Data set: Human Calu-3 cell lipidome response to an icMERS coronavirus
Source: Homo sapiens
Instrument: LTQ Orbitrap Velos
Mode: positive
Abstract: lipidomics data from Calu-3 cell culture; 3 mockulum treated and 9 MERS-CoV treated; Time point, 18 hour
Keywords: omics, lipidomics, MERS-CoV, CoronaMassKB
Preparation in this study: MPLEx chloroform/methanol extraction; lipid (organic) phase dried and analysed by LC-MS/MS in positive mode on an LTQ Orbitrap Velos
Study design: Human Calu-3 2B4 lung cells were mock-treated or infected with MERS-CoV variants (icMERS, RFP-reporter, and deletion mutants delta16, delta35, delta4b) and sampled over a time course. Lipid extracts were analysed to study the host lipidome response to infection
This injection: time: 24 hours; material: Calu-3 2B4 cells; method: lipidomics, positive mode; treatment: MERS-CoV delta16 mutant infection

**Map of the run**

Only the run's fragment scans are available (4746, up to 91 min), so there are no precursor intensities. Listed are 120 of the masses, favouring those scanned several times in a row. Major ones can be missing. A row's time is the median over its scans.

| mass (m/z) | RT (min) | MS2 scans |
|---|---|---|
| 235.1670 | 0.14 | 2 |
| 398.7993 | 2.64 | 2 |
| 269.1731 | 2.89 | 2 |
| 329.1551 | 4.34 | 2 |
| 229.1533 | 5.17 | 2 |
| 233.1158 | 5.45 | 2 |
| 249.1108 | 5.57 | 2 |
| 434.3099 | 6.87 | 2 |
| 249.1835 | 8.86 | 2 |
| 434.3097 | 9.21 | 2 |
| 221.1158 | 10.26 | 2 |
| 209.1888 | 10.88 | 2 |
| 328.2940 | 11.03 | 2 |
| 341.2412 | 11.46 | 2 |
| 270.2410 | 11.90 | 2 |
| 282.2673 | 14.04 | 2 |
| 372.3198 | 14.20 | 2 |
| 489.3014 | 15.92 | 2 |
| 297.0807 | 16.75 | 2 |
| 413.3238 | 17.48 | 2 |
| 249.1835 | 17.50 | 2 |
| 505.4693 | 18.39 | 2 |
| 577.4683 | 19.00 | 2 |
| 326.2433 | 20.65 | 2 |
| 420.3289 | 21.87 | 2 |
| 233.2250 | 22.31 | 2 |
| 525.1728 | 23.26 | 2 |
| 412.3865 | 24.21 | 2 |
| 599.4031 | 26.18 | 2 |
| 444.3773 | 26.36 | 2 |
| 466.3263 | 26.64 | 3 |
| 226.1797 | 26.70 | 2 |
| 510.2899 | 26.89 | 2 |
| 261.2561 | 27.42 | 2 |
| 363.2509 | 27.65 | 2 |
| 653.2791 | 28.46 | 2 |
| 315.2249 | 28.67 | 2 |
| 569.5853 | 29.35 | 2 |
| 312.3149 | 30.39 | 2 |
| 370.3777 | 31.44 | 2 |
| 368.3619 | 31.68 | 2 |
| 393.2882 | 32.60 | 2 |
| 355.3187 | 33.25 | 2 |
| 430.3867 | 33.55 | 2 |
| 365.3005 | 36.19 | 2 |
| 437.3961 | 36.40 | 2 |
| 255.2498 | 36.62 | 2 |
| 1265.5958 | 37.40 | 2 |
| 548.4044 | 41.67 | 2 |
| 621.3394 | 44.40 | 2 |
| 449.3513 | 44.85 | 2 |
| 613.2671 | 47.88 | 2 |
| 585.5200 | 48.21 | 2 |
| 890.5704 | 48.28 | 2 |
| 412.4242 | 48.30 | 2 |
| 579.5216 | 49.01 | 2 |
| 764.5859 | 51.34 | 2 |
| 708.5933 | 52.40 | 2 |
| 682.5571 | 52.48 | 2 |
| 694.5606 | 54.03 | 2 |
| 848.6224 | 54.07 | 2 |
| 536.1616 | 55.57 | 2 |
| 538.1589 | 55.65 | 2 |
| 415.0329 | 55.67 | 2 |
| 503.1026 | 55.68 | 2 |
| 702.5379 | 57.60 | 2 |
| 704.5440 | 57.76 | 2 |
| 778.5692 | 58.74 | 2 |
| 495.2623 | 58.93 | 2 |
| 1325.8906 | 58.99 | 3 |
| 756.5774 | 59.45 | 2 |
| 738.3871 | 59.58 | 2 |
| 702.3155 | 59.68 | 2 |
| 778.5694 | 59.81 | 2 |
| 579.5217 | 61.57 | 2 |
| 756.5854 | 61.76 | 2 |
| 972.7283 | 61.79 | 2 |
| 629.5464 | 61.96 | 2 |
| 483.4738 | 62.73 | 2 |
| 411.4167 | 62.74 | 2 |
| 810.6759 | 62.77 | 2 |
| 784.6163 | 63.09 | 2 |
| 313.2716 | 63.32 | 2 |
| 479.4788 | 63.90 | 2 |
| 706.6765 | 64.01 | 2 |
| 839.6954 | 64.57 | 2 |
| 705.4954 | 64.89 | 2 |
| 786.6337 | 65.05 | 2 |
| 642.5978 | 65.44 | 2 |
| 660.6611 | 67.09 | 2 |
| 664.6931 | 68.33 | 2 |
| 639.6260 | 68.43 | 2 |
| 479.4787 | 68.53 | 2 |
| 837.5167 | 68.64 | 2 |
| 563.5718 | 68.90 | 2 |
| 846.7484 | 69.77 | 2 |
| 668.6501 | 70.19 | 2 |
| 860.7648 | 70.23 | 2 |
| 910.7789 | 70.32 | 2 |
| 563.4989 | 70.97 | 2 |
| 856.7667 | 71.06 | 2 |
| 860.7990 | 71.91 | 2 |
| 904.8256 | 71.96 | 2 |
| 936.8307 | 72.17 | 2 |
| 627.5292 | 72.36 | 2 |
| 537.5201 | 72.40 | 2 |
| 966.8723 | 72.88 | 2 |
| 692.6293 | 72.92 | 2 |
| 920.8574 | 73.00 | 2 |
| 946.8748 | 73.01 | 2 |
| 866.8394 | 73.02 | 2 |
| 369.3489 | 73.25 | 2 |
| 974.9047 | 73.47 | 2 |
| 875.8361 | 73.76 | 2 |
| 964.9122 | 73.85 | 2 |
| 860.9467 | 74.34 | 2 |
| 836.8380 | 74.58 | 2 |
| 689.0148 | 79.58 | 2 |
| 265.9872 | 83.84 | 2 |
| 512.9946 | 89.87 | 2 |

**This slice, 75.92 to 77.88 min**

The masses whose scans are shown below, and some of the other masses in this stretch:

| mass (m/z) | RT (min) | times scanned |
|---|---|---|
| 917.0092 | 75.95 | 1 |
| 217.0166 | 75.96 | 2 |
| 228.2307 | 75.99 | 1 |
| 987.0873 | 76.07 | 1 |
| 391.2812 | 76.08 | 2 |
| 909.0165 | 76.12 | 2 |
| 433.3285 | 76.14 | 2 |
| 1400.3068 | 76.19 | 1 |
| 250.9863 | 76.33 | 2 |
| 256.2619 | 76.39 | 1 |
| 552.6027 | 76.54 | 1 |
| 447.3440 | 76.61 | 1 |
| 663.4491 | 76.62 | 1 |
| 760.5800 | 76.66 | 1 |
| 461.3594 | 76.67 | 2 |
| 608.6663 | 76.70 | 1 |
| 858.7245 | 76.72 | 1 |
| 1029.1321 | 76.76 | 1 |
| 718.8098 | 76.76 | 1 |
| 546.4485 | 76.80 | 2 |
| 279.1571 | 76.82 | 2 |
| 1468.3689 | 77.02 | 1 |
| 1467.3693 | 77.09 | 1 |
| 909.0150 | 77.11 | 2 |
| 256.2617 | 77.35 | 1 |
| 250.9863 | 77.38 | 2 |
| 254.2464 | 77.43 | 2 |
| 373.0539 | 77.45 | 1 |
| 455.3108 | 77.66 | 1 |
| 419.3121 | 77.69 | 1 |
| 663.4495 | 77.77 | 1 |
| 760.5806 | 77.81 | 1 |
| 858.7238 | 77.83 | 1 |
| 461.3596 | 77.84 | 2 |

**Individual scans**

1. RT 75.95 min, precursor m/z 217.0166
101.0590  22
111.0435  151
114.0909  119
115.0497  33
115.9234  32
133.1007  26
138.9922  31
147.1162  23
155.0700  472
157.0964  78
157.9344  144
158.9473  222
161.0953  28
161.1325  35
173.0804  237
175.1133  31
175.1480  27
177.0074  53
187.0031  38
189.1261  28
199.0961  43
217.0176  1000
Fragments with one fitting formula: 111.0435 C6H7O2+.

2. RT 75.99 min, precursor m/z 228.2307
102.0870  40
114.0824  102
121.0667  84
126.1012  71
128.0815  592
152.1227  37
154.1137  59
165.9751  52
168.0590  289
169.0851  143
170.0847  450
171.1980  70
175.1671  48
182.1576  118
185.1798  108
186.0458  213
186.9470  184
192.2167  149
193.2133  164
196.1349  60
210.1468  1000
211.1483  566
Ion formula probably C14H30NO+. A better scan would help confirm this. Much of the strong signal is not assigned to this ion.

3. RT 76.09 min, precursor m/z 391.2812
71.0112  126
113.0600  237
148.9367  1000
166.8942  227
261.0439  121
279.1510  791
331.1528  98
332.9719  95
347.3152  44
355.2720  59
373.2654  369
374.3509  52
Ion formula probably C24H39O4+. Much of the strong signal is not assigned to this ion.

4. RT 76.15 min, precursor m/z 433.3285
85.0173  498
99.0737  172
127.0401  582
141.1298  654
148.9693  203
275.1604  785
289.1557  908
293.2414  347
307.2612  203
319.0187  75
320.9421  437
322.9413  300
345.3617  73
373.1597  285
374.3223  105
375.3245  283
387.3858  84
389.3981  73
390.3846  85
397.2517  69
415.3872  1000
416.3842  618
Ion formula probably C27H45O4+. Much of the strong signal is not assigned to this ion.

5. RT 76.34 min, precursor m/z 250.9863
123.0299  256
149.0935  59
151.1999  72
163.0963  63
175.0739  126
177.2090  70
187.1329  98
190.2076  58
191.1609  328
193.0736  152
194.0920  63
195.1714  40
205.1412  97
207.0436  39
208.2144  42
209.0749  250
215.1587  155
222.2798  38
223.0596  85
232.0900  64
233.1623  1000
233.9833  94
Reads as inorganic or metal-containing ion. A better scan would help confirm this. Estimated probability 0.78.

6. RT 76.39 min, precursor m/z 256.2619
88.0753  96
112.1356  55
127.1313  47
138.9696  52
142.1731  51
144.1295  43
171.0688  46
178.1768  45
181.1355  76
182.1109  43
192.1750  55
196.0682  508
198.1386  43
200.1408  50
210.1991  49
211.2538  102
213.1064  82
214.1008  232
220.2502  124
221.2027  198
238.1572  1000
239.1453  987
Ion formula probably C16H34NO+. Much of the strong signal is not assigned to this ion.

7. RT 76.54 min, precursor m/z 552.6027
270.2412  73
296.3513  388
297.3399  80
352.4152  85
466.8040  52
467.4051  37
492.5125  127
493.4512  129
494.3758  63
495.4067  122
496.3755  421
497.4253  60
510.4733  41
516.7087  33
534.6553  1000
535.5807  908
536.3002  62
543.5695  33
Ion formula probably C37H78NO+. A better scan would help confirm this.

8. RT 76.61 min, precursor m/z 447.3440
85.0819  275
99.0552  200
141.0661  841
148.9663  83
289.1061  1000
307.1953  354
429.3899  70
Ion formula probably C28H47O4+. A better scan would help confirm this. Much of the strong signal is not assigned to this ion.

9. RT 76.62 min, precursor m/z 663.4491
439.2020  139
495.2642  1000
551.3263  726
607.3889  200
[M+H]+ of C42H63O4P; best candidate, uncertain: Tris(2,4-di-tert-butylphenyl)phosphate, CC(C)(C)c1ccc(OP(=O)(Oc2ccc(C(C)(C)C)cc2C(C)(C)C)Oc2ccc(C(C)(C)C)cc2C(C)(C)C)c(C(C)(C)C)c1. Estimated probability 0.54.
Assigned peaks:
  439.2020 = C26H32O4P+
  495.2642 = C30H40O4P+
  551.3263 = C34H48O4P+
  607.3889 = C38H56O4P+
Candidates for C42H63O4P [M+H]+, with the chance of each:
  Tris(2,4-di-tert-butylphenyl)phosphate, CC(C)(C)c1ccc(OP(=O)(Oc2ccc(C(C)(C)C)cc2C(C)(C)C)Oc2ccc(C(C)(C)C)cc2C(C)(C)C)c(C(C)(C)C)c1: 54%
  tris(3,5-ditert-butylphenyl) phosphate, CC(C)(C)c1cc(OP(=O)(Oc2cc(C(C)(C)C)cc(C(C)(C)C)c2)Oc2cc(C(C)(C)C)cc(C(C)(C)C)c2)cc(C(C)(C)C)c1: 4%
  other: 42%

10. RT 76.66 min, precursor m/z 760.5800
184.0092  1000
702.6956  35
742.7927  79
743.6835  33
Ion formula C42H83NO8P+; adduct and structure open. A better scan would help confirm this.

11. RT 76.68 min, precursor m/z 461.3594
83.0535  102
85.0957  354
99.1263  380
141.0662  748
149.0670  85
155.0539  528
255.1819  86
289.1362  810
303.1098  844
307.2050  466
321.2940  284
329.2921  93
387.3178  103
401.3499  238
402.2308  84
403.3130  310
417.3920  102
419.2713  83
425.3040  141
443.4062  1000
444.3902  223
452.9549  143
Ion formula probably C29H49O4+. A better scan would help confirm this. Much of the strong signal is not assigned to this ion.

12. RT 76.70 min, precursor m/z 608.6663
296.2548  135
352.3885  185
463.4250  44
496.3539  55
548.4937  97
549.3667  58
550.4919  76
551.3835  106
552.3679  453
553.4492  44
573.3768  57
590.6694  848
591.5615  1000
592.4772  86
Reads as inorganic or metal-containing ion. A better scan would help confirm this. Estimated probability 0.78.

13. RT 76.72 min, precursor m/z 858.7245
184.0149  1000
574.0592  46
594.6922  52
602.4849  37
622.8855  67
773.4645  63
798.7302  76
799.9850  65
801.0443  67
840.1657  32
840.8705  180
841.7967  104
A weak lead: PC O-42:1, C50H100NO7P, [M+H]+. This ion alone may not settle the call. Estimated probability 0.55.
Assigned peaks:
  184.0149 = C7H7NO3P+

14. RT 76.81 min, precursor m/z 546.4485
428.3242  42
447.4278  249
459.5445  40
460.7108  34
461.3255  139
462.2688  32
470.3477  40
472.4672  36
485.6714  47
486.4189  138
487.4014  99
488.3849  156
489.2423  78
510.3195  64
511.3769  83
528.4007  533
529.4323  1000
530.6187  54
Ion formula probably C34H60NO4+. Much of the strong signal is not assigned to this ion.

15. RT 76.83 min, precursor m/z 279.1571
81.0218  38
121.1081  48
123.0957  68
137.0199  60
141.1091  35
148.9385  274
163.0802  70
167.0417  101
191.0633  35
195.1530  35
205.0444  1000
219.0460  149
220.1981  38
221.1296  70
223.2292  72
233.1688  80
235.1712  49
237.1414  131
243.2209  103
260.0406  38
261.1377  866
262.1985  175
Ion formula C16H23O4+; adduct and structure open. A better scan would help confirm this. Much of the strong signal is not assigned to this ion.

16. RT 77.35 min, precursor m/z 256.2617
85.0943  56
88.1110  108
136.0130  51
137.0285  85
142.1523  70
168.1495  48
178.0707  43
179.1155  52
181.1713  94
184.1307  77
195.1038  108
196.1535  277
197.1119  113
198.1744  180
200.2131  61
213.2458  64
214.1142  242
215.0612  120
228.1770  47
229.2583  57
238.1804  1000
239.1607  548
Ion formula probably C16H34NO+. Much of the strong signal is not assigned to this ion.

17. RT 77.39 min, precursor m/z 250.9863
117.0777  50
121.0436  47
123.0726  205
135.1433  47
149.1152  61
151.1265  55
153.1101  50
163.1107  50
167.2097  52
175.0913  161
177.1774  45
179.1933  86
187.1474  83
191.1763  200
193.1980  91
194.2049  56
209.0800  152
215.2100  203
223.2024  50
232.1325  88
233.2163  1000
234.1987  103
Reads as inorganic or metal-containing ion. A better scan would help confirm this. Estimated probability 0.78.

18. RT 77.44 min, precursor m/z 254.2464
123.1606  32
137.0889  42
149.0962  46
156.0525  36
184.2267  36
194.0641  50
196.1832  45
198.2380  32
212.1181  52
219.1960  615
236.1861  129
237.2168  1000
Ion formula C16H32NO+; adduct and structure open. A better scan would help confirm this.

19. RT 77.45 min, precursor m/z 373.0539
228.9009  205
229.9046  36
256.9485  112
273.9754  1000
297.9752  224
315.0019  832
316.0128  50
Reads as inorganic or metal-containing ion. Estimated probability 0.80.

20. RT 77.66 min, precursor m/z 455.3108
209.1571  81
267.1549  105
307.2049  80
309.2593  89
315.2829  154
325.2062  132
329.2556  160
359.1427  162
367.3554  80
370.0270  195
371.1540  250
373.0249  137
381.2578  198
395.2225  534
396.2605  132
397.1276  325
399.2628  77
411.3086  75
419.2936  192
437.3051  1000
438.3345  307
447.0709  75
Ion formula probably C27H44NaO4+. This ion alone may not settle the call.

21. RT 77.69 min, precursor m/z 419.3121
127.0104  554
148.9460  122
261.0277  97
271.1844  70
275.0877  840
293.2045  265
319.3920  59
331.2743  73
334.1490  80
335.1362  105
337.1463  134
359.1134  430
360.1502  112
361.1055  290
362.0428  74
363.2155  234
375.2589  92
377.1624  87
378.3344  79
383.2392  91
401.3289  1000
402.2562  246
Ion formula probably C26H43O4+. A better scan would help confirm this. Much of the strong signal is not assigned to this ion.

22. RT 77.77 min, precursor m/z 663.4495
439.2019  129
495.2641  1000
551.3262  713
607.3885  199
[M+H]+ of C42H63O4P; best candidate, uncertain: Tris(2,4-di-tert-butylphenyl)phosphate, CC(C)(C)c1ccc(OP(=O)(Oc2ccc(C(C)(C)C)cc2C(C)(C)C)Oc2ccc(C(C)(C)C)cc2C(C)(C)C)c(C(C)(C)C)c1. Estimated probability 0.54.
Assigned peaks:
  439.2019 = C26H32O4P+
  495.2641 = C30H40O4P+
  551.3262 = C34H48O4P+
  607.3885 = C38H56O4P+
Candidates for C42H63O4P [M+H]+, with the chance of each:
  Tris(2,4-di-tert-butylphenyl)phosphate, CC(C)(C)c1ccc(OP(=O)(Oc2ccc(C(C)(C)C)cc2C(C)(C)C)Oc2ccc(C(C)(C)C)cc2C(C)(C)C)c(C(C)(C)C)c1: 54%
  tris(3,5-ditert-butylphenyl) phosphate, CC(C)(C)c1cc(OP(=O)(Oc2cc(C(C)(C)C)cc(C(C)(C)C)c2)Oc2cc(C(C)(C)C)cc(C(C)(C)C)c2)cc(C(C)(C)C)c1: 4%
  other: 42%

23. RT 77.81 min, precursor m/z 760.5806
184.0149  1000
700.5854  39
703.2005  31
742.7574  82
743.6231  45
A weak lead: PC 34:1, C42H82NO8P, [M+H]+. A better scan would help confirm this. Estimated probability 0.69.
Assigned peaks:
  184.0149 = C7H7NO3P+

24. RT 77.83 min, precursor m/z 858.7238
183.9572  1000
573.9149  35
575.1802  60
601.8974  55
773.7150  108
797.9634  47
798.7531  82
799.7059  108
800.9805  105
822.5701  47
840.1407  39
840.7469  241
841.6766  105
Ion formula probably C50H101NO7P+. This ion alone may not settle the call.

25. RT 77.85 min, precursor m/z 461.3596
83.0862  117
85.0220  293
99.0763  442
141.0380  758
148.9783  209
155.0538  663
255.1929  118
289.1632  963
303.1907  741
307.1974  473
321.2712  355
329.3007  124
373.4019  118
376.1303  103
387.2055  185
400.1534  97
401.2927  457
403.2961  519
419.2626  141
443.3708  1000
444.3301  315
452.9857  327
Ion formula probably C29H49O4+. A better scan would help confirm this. Much of the strong signal is not assigned to this ion.

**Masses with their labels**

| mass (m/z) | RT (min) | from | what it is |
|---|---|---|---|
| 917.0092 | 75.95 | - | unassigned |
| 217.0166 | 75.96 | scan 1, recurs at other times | unassigned (perhaps background, or a peak's tail) |
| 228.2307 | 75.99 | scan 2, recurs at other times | tentatively C14H30NO+ (the spectrum may be mixed) (perhaps background, or a peak's tail) |
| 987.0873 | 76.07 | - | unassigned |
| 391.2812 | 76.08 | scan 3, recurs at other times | tentatively C24H39O4+ (the spectrum may be mixed) (perhaps background, or a peak's tail) |
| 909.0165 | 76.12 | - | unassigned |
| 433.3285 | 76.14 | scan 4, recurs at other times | tentatively C27H45O4+ (the spectrum may be mixed) (perhaps background, or a peak's tail) |
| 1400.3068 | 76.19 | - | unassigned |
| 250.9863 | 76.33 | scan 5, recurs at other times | probably an inorganic or metal-containing ion (perhaps background, or a peak's tail) |
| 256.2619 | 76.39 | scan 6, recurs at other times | tentatively C16H34NO+ (the spectrum may be mixed) (perhaps background, or a peak's tail) |
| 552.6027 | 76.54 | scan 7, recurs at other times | tentatively C37H78NO+ (perhaps background, or a peak's tail) |
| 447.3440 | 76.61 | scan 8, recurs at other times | tentatively C28H47O4+ (the spectrum may be mixed) (perhaps background, or a peak's tail) |
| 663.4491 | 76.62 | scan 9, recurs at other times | tentatively Tris(2,4-di-tert-butylphenyl)phosphate, C42H63O4P [M+H]+, usually a lab contaminant (perhaps background, or a peak's tail) |
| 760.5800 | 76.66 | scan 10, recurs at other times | probably C42H83NO8P+ (perhaps background, or a peak's tail) |
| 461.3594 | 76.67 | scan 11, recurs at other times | tentatively C29H49O4+ (the spectrum may be mixed) (perhaps background, or a peak's tail) |
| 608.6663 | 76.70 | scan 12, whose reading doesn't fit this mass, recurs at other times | unassigned (perhaps background, or a peak's tail) |
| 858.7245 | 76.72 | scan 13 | tentatively PC O-42:1, C50H100NO7P [M+H]+ |
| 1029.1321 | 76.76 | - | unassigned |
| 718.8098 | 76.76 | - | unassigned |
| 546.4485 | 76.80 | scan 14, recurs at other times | tentatively C34H60NO4+ (the spectrum may be mixed) (perhaps background, or a peak's tail) |
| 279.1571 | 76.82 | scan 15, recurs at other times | probably C16H23O4+ (the spectrum may be mixed) (perhaps background, or a peak's tail) |
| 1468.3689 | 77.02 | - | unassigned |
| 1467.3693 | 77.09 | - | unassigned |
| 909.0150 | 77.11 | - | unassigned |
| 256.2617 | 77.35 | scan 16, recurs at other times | tentatively C16H34NO+ (the spectrum may be mixed) (perhaps background, or a peak's tail) |
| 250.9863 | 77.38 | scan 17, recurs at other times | probably an inorganic or metal-containing ion (perhaps background, or a peak's tail) |
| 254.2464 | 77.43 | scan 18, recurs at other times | probably C16H32NO+ (perhaps background, or a peak's tail) |
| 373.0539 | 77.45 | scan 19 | probably an inorganic or metal-containing ion |
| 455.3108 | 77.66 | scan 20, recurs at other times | tentatively C27H44NaO4+ (perhaps background, or a peak's tail) |
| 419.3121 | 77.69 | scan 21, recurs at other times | tentatively C26H43O4+ (the spectrum may be mixed) (perhaps background, or a peak's tail) |
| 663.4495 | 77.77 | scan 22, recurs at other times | tentatively Tris(2,4-di-tert-butylphenyl)phosphate, C42H63O4P [M+H]+, usually a lab contaminant (perhaps background, or a peak's tail) |
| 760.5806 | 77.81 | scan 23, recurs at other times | tentatively PC 34:1, C42H82NO8P [M+H]+ (perhaps background, or a peak's tail) |
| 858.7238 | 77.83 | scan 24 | tentatively C50H101NO7P+ |
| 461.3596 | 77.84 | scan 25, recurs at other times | tentatively C29H49O4+ (the spectrum may be mixed) (perhaps background, or a peak's tail) |